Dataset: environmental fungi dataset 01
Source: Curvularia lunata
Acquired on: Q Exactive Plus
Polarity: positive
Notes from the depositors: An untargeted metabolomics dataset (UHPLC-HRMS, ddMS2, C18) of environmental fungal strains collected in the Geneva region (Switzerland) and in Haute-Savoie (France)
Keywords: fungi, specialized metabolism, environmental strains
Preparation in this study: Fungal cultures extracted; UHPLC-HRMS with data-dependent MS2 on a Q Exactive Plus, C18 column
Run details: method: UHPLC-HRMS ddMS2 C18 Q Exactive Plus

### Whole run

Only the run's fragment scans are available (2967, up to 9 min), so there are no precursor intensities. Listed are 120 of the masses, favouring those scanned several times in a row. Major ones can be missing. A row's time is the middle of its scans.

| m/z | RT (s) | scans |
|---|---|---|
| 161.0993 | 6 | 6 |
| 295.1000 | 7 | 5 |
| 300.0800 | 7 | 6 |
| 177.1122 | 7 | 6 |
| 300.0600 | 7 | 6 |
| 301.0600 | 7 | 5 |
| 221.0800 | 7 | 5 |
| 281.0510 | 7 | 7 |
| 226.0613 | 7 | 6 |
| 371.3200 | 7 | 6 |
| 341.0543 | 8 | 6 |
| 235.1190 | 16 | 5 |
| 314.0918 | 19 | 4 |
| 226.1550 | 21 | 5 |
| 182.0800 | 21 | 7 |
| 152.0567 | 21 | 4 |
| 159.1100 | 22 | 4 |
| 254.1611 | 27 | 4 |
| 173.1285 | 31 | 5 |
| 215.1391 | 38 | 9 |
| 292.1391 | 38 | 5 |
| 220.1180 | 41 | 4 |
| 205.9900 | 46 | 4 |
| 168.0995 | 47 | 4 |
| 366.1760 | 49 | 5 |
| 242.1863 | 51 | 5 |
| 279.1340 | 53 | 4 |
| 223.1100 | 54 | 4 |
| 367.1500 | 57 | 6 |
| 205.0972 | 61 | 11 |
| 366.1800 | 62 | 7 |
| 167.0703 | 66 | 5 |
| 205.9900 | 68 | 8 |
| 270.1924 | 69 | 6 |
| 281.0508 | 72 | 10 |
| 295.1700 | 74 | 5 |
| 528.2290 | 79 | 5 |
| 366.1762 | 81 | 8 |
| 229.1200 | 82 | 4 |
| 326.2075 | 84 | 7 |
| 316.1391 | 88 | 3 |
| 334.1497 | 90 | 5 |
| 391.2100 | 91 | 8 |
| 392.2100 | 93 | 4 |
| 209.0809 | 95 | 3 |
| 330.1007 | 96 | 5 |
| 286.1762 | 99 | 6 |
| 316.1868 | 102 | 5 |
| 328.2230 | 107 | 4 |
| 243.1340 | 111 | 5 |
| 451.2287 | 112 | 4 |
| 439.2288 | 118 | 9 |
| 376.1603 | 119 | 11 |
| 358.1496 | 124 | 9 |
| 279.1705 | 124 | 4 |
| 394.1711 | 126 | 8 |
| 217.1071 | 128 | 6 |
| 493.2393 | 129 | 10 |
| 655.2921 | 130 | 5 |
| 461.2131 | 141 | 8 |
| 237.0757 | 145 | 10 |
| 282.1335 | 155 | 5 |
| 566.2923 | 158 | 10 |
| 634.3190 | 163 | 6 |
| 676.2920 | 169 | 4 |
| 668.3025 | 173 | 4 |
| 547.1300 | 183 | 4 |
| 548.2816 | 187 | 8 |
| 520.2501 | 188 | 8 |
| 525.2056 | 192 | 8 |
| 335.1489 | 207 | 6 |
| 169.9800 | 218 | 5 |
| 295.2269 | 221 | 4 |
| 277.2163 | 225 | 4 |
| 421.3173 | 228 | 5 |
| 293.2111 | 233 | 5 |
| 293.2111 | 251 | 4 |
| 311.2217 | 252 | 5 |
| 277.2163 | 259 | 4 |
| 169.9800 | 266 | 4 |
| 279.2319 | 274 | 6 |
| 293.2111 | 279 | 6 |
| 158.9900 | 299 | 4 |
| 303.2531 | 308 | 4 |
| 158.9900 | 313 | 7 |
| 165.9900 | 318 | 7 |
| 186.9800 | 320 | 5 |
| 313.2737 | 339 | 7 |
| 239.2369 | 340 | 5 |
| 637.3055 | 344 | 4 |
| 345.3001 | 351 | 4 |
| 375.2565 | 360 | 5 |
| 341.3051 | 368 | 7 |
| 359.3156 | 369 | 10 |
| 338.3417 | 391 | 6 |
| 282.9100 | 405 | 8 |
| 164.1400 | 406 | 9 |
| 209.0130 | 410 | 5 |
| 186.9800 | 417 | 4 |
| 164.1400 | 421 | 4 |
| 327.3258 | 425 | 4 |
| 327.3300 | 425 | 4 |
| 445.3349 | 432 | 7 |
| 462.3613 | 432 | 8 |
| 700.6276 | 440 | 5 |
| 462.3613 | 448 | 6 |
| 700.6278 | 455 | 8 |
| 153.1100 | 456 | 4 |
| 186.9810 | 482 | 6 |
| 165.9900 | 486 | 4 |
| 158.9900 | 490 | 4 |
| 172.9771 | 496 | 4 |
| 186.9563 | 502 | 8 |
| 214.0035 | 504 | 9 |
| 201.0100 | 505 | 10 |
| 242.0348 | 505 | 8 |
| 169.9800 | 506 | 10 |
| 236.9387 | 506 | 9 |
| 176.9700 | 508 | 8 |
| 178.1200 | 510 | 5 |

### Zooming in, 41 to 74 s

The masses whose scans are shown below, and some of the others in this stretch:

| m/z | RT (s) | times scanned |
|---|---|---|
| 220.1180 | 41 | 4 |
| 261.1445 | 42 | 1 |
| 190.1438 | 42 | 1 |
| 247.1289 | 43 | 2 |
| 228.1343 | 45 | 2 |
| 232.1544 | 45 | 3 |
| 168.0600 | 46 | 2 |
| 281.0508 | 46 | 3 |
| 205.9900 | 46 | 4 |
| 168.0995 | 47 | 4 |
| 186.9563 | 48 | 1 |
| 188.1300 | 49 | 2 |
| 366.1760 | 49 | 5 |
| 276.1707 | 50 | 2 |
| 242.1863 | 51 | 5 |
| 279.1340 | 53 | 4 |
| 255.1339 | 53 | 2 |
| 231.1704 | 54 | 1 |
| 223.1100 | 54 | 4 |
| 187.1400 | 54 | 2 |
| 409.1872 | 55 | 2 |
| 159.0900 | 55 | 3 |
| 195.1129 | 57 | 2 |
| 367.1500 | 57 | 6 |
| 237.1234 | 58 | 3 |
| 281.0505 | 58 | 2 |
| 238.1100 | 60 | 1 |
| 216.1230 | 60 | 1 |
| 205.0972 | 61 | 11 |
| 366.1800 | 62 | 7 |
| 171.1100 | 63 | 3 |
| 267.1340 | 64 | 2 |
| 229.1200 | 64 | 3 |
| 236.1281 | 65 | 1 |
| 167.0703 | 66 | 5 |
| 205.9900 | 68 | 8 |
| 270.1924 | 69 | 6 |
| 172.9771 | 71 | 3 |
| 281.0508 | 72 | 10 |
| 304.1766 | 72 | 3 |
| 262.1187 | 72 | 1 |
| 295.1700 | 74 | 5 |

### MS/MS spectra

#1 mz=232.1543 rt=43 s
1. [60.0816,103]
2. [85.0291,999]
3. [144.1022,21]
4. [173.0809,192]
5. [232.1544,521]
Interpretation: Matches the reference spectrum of CAR 4:0: C11H22NO4, ion [M]+. (acylcarnitine).
Peaks: 60.0816 C3H10N+ | 85.0291 C4H5O2+ | 144.1022 C7H14NO2+ | 173.0809 C8H13O4+ | 232.1544 precursor

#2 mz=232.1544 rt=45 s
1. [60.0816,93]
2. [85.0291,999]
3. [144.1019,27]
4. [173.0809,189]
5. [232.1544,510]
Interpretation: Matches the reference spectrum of CAR 4:0: C11H22NO4, ion [M]+. Belongs to acylcarnitine.
Peaks: 60.0816 C3H10N+ | 85.0291 C4H5O2+ | 144.1019 C7H14NO2+ | 173.0809 C8H13O4+ | 232.1544 precursor

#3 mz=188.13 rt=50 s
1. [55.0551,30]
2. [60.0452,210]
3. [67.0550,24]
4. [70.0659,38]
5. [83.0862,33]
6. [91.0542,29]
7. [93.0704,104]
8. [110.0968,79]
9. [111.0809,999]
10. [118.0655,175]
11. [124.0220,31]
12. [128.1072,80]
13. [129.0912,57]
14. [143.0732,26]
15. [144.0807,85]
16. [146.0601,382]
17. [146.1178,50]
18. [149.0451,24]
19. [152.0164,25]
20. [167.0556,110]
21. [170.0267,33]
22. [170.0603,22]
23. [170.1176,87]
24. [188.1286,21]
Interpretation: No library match. No formula scored well. Small ions: 170.1176 C9H16NO2+, 144.0807 C10H10N+, 129.0912 C7H13O2+, 128.1072 C7H14NO+, 118.0655 C8H8N+, 111.0809 C7H11O+, 110.0968 C7H12N+.

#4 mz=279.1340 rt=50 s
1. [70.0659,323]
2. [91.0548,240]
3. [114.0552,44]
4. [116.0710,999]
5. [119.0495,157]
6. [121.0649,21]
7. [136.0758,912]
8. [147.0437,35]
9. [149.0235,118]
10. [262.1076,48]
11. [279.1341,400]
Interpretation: [M+H]+, C14H18N2O4, NC(Cc1ccc(O)cc1)C(=O)N1CCCC1C(=O)O, tyrosyl-proline [level 2]. (Organic acids and derivatives / Carboxylic acids and derivatives).
Peaks: 70.0659 C4H8N+ pyrrolinium (proline/pyrrolidine immonium) | 91.0548 C7H7+ benzyl/tropylium | 114.0552 C5H8NO2+ | 116.0710 C5H10NO2+ | 119.0495 C8H7O+ | 121.0649 C8H9O+ | 136.0758 C8H10NO+ tyrosine immonium | 147.0437 C9H7O2+ | 262.1076 C14H16NO4+ | 279.1341 precursor

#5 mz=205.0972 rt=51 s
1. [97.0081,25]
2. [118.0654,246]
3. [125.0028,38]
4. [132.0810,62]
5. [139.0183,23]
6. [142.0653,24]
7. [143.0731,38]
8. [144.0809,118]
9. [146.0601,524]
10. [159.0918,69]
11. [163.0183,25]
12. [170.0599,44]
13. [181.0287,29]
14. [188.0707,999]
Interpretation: Neutral formula C11H12N2O2 ([M+H]+); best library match Tryptophan, SMILES c1ccc2c(CC(N)C(=O)O)c[nH]c2c1. The spectrum does not separate it from O=C(O)CNCc1c[nH]c2ccccc12. Compound class: Indoles and derivatives.
Peaks: 118.0654 C8H8N+ | 132.0810 C9H10N+ | 142.0653 C10H8N+ | 144.0809 C10H10N+ | 146.0601 C9H8NO+ | 159.0918 C10H11N2+ | 170.0599 C11H8NO+ | 188.0707 C11H10NO2+

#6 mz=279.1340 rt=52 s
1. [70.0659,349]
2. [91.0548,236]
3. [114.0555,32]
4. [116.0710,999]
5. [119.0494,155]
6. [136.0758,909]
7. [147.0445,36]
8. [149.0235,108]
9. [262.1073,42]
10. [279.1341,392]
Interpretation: [M+H]+ of tyrosyl-proline (C14H18N2O4); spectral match. NC(Cc1ccc(O)cc1)C(=O)N1CCCC1C(=O)O. Class: Organic acids and derivatives > Carboxylic acids and derivatives.
Peaks: 70.0659 C4H8N+ pyrrolinium (proline/pyrrolidine immonium) | 91.0548 C7H7+ benzyl/tropylium | 114.0555 C5H8NO2+ | 116.0710 C5H10NO2+ | 119.0494 C8H7O+ | 136.0758 C8H10NO+ tyrosine immonium | 147.0445 C9H7O2+ | 262.1073 C14H16NO4+ | 279.1341 precursor

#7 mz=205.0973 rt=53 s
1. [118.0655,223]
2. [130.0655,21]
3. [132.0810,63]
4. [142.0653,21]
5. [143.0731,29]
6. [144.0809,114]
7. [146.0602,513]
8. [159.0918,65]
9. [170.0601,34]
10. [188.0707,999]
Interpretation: C11H12N2O2, seen as [M+H]+. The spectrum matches Tryptophan, O=C(O)C(N)Cc1c[nH]c2ccccc12 (MSI level 2). Could also be O=C(O)CNCc1c[nH]c2ccccc12. Belongs to Organoheterocyclic compounds / Indoles and derivatives.
Peaks: 118.0655 C8H8N+ | 130.0655 C9H8N+ | 132.0810 C9H10N+ | 142.0653 C10H8N+ | 144.0809 C10H10N+ | 146.0602 C9H8NO+ | 159.0918 C10H11N2+ | 170.0601 C11H8NO+ | 188.0707 C11H10NO2+

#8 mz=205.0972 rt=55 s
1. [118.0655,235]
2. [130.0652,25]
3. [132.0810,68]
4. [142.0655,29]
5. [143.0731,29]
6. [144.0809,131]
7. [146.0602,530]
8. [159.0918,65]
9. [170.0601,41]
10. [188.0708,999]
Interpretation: Tryptophan, C11H12N2O2, [M+H]+, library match (level 2). SMILES c1cccc2[nH]cc(CC(N)C(=O)O)c12 Could also be O=C(O)CNCc1c[nH]c2ccccc12. Class: Indoles and derivatives.
Peaks: 118.0655 C8H8N+ | 130.0652 C9H8N+ | 132.0810 C9H10N+ | 142.0655 C10H8N+ | 144.0809 C10H10N+ | 146.0602 C9H8NO+ | 159.0918 C10H11N2+ | 170.0601 C11H8NO+ | 188.0708 C11H10NO2+

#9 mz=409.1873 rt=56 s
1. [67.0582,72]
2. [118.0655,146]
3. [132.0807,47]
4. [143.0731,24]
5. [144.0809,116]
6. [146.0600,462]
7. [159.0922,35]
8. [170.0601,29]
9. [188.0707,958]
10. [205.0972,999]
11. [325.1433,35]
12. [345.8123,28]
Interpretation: [2M+H]+, C11H12N2O2, NC(Cc1c[nH]c2ccccc12)C(=O)O, Tryptophan [level 2]. Class: Organoheterocyclic compounds > Indoles and derivatives.
Peaks: 118.0655 C8H8N+ | 132.0807 C9H10N+ | 144.0809 C10H10N+ | 146.0600 C9H8NO+ | 159.0922 C10H11N2+ tryptophan immonium | 170.0601 C11H8NO+ | 188.0707 C11H10NO2+ | 205.0972 C11H13N2O2+

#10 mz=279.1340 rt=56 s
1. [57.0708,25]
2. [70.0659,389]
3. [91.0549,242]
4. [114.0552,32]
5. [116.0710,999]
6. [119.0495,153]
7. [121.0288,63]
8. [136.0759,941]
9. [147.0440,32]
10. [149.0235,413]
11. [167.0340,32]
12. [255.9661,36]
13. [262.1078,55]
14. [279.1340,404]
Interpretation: tyrosyl-proline, C14H18N2O4, [M+H]+, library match (level 2). SMILES NC(Cc1ccc(O)cc1)C(=O)N1CCCC1C(=O)O. Belongs to Organic acids and derivatives / Carboxylic acids and derivatives.
Peaks: 70.0659 C4H8N+ pyrrolinium (proline/pyrrolidine immonium) | 91.0549 C7H7+ benzyl/tropylium | 114.0552 C5H8NO2+ | 116.0710 C5H10NO2+ | 119.0495 C8H7O+ | 136.0759 C8H10NO+ tyrosine immonium | 147.0440 C9H7O2+ | 262.1078 C14H16NO4+ | 279.1340 precursor

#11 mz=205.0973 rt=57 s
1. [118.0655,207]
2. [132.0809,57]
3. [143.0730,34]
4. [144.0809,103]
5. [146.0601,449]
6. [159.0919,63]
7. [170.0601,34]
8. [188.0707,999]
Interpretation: Neutral formula C11H12N2O2 ([M+H]+); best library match Tryptophan, SMILES c1cccc2[nH]cc(CC(N)C(=O)O)c12. Ambiguous: O=C(O)CNCc1c[nH]c2ccccc12 fits too. Compound class: Organoheterocyclic compounds > Indoles and derivatives.
Peaks: 118.0655 C8H8N+ | 132.0809 C9H10N+ | 144.0809 C10H10N+ | 146.0601 C9H8NO+ | 159.0919 C10H11N2+ | 170.0601 C11H8NO+ | 188.0707 C11H10NO2+

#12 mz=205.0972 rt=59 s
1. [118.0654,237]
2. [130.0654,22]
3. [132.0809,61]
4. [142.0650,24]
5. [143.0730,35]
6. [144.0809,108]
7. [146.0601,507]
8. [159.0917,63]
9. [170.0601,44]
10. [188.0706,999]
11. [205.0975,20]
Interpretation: Tryptophan, C11H12N2O2, [M+H]+, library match (level 2). SMILES c1[nH]c2ccccc2c1CC(N)C(=O)O Ambiguous: O=C(O)CNCc1c[nH]c2ccccc12 fits too. Compound class: Indoles and derivatives.
Peaks: 118.0654 C8H8N+ | 130.0654 C9H8N+ | 132.0809 C9H10N+ | 142.0650 C10H8N+ | 144.0809 C10H10N+ | 146.0601 C9H8NO+ | 159.0917 C10H11N2+ | 170.0601 C11H8NO+ | 188.0706 C11H10NO2+ | 205.0975 precursor

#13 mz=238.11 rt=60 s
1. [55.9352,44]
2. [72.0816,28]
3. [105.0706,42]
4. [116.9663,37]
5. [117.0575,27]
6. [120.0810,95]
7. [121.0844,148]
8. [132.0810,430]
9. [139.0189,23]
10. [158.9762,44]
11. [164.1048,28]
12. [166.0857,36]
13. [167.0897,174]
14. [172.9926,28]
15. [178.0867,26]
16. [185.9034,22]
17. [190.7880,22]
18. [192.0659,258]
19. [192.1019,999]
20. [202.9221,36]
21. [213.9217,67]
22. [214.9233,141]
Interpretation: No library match. No formula scored well. Small ions: 132.0810 C9H10N+, 120.0810 C8H10N+.

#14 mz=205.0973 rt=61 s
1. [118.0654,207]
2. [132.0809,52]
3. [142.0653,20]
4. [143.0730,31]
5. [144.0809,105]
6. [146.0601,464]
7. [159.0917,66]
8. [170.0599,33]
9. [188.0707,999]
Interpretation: Level 2: Tryptophan | C11H12N2O2 | [M+H]+ | c12ccccc1[nH]cc2CC(N)C(=O)O Alternative with the same formula: O=C(O)CNCc1c[nH]c2ccccc12. Class: Organoheterocyclic compounds > Indoles and derivatives.
Peaks: 118.0654 C8H8N+ | 132.0809 C9H10N+ | 142.0653 C10H8N+ | 144.0809 C10H10N+ | 146.0601 C9H8NO+ | 159.0917 C10H11N2+ | 170.0599 C11H8NO+ | 188.0707 C11H10NO2+

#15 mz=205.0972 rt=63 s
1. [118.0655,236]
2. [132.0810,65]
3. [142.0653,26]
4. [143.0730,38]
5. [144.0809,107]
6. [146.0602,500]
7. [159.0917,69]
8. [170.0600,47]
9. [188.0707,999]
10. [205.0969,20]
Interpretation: [M+H]+ of Tryptophan (C11H12N2O2); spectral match. NC(Cc1c[nH]c2ccccc12)C(=O)O The isomer O=C(O)CNCc1c[nH]c2ccccc12 fits about as well. Class: Indoles and derivatives.
Peaks: 118.0655 C8H8N+ | 132.0810 C9H10N+ | 142.0653 C10H8N+ | 144.0809 C10H10N+ | 146.0602 C9H8NO+ | 159.0917 C10H11N2+ | 170.0600 C11H8NO+ | 188.0707 C11H10NO2+ | 205.0969 precursor

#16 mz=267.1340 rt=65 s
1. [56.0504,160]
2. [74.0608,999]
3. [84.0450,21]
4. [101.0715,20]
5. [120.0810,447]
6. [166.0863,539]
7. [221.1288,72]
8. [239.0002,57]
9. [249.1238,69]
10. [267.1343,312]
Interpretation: Neutral formula C13H18N2O4 ([M+H]+); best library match H-Thr-Phe-OH, SMILES CC(O)C(N)C(=O)NC(Cc1ccccc1)C(=O)O. Class: Carboxylic acids and derivatives.
Peaks: 56.0504 C3H6N+ | 74.0608 C3H8NO+ | 84.0450 C4H6NO+ | 101.0715 C4H9N2O+ | 120.0810 C8H10N+ phenylalanine immonium | 166.0863 C9H12NO2+ | 221.1288 C12H17N2O2+ | 249.1238 C13H17N2O3+ | 267.1343 precursor

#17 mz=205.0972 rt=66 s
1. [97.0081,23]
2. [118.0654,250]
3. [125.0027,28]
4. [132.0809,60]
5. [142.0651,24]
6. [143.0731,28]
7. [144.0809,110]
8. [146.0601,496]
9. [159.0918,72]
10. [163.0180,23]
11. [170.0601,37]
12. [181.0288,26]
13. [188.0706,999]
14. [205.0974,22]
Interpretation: Putatively Tryptophan (C11H12N2O2, [M+H]+): NC(Cc1c[nH]c2ccccc12)C(=O)O The isomer O=C(O)CNCc1c[nH]c2ccccc12 fits about as well. Belongs to Organoheterocyclic compounds / Indoles and derivatives.
Peaks: 118.0654 C8H8N+ | 132.0809 C9H10N+ | 142.0651 C10H8N+ | 144.0809 C10H10N+ | 146.0601 C9H8NO+ | 159.0918 C10H11N2+ | 170.0601 C11H8NO+ | 188.0706 C11H10NO2+ | 205.0974 precursor

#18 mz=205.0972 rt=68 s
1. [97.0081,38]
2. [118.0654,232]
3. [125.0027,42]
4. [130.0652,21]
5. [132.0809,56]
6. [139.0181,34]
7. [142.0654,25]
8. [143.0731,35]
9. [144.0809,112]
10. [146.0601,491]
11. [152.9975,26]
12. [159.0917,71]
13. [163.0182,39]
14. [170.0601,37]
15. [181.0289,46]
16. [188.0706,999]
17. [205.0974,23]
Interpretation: Tryptophan, C11H12N2O2, [M+H]+, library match (level 2). SMILES NC(Cc1c[nH]c2ccccc12)C(=O)O The isomer O=C(O)CNCc1c[nH]c2ccccc12 fits about as well. Belongs to Indoles and derivatives.
Peaks: 118.0654 C8H8N+ | 130.0652 C9H8N+ | 132.0809 C9H10N+ | 142.0654 C10H8N+ | 144.0809 C10H10N+ | 146.0601 C9H8NO+ | 159.0917 C10H11N2+ | 170.0601 C11H8NO+ | 188.0706 C11H10NO2+ | 205.0974 precursor

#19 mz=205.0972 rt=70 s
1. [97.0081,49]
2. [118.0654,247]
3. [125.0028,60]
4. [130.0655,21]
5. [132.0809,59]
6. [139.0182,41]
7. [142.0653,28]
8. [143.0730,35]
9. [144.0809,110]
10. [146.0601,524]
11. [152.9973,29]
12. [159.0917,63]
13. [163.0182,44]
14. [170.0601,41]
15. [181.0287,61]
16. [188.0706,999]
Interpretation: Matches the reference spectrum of Tryptophan. Formula C11H12N2O2, ion [M+H]+, structure c1ccc2c(CC(N)C(=O)O)c[nH]c2c1. The spectrum does not separate it from O=C(O)CNCc1c[nH]c2ccccc12. (Indoles and derivatives).
Peaks: 118.0654 C8H8N+ | 130.0655 C9H8N+ | 132.0809 C9H10N+ | 142.0653 C10H8N+ | 144.0809 C10H10N+ | 146.0601 C9H8NO+ | 159.0917 C10H11N2+ | 170.0601 C11H8NO+ | 188.0706 C11H10NO2+

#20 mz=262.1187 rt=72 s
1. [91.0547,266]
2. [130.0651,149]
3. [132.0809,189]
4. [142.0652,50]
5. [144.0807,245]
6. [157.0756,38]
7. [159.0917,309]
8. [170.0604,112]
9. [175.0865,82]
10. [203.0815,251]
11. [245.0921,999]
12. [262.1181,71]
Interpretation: Neutral formula C13H15N3O3 ([M+H]+); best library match Trp-gly, SMILES NC(Cc1c[nH]c2ccccc12)C(O)=NCC(=O)O. Compound class: Carboxylic acids and derivatives.
Peaks: 130.0651 C9H8N+ indolylmethyl (quinolinium) | 132.0809 C9H10N+ | 142.0652 C10H8N+ | 144.0807 C10H10N+ | 159.0917 C10H11N2+ | 170.0604 C11H8NO+ | 203.0815 C11H11N2O2+ | 245.0921 C13H13N2O3+ | 262.1181 precursor

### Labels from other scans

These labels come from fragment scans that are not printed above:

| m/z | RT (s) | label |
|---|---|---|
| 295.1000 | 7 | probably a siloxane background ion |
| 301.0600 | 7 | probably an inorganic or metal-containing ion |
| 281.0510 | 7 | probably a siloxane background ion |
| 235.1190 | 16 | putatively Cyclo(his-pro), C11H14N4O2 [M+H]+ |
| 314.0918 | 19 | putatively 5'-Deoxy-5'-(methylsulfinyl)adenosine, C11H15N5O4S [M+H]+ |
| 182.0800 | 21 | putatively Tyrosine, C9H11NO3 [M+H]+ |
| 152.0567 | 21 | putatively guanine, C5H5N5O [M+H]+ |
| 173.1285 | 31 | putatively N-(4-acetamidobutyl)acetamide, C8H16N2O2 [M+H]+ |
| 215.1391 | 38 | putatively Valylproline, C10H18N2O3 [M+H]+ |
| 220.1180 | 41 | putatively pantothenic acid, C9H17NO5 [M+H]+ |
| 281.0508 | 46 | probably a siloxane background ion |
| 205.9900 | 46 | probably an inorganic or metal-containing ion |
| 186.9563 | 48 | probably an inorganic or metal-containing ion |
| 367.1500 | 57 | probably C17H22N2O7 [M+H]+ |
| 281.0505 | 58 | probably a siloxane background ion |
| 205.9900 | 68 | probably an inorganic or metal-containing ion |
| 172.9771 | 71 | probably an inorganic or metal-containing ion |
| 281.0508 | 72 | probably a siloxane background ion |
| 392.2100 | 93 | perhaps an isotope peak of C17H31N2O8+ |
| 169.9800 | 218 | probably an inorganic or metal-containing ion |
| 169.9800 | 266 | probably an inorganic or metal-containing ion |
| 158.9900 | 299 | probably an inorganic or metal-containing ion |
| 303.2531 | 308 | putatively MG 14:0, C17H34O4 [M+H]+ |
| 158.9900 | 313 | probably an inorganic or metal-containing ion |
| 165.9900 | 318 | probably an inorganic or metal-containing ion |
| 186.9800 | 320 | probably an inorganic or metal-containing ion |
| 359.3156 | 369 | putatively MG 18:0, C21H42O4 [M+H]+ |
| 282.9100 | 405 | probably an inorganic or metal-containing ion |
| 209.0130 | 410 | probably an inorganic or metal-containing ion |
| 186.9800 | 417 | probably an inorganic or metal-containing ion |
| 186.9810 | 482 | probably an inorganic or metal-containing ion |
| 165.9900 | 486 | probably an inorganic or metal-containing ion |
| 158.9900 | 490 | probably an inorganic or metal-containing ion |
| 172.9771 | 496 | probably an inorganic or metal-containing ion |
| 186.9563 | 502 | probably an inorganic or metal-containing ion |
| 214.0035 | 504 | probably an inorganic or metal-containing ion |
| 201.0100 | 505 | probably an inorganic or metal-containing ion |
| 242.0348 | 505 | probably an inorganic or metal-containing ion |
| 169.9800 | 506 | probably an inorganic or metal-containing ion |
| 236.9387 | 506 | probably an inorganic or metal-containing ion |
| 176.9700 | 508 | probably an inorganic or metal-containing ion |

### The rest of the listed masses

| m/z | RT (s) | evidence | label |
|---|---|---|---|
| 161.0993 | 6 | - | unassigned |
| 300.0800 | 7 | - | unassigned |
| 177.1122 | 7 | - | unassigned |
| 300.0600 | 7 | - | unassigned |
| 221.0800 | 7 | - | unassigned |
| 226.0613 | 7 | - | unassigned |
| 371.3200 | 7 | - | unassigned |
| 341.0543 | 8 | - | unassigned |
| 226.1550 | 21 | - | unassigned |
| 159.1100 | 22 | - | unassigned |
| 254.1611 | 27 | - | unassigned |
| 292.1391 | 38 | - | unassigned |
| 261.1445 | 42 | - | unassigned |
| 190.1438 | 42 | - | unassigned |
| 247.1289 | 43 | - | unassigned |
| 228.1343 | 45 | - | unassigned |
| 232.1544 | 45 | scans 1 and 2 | putatively CAR 4:0, C11H22NO4 [M]+ |
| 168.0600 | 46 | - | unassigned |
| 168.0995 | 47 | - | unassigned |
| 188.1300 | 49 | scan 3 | unassigned |
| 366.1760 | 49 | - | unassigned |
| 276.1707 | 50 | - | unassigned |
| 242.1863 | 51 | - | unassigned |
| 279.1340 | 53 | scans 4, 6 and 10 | putatively tyrosyl-proline, C14H18N2O4 [M+H]+ |
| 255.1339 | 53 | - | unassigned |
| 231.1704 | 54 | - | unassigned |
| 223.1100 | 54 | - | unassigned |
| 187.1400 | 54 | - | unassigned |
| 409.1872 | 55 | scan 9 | putatively Tryptophan, C11H12N2O2 [2M+H]+ |
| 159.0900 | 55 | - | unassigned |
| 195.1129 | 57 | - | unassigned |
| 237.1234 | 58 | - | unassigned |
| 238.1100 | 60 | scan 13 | unassigned |
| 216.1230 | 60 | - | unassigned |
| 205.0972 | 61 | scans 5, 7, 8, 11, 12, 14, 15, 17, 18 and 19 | putatively Tryptophan or an isomer, C11H12N2O2 [M+H]+ |
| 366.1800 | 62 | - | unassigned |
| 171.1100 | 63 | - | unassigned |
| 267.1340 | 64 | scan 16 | putatively H-Thr-Phe-OH, C13H18N2O4 [M+H]+ |
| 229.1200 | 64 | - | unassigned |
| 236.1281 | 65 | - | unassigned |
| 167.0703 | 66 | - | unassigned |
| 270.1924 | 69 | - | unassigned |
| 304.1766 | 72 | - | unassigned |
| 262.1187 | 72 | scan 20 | putatively Trp-gly, C13H15N3O3 [M+H]+ |
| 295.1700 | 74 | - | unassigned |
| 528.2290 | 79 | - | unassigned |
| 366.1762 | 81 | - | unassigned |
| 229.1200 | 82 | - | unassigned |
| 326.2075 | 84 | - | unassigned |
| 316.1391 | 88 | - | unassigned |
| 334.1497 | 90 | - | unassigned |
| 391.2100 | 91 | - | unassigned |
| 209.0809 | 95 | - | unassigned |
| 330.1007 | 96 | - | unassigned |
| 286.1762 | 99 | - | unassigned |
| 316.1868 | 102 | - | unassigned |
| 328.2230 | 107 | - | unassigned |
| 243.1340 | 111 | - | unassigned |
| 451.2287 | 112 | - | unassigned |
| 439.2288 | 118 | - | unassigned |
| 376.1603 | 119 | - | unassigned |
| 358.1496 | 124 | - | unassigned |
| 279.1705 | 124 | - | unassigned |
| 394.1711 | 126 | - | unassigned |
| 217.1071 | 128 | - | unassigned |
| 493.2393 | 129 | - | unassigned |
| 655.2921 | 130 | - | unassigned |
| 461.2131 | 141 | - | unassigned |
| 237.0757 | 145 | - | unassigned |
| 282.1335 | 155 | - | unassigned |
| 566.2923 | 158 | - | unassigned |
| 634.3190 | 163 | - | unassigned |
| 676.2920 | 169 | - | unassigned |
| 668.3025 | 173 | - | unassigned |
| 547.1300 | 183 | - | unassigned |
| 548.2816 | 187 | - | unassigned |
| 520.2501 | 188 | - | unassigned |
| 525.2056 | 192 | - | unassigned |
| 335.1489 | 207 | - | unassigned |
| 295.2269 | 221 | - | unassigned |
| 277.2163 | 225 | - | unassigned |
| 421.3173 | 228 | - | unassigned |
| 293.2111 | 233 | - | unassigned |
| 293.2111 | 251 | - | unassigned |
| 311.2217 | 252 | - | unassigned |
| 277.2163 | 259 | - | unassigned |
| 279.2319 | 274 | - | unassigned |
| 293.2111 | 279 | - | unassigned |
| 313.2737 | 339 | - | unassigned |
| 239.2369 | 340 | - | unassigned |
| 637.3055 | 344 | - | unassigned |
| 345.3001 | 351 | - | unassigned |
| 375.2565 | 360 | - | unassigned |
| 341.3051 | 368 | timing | probably [M+H-H2O]+ of the molecule that gives 359.3156 (putatively MG 18:0) |
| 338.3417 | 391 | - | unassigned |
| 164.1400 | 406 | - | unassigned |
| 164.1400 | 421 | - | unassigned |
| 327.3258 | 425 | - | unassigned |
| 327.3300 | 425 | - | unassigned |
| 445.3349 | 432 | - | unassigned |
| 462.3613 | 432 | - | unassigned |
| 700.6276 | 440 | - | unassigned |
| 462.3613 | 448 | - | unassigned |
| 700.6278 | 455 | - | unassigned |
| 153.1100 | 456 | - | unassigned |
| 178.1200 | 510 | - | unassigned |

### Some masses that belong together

- At 369 s, 2 masses probably come from one molecule, putatively MG 18:0 (C21H42O4): 359.3156 [M+H]+ and 341.3051 [M+H-H2O]+.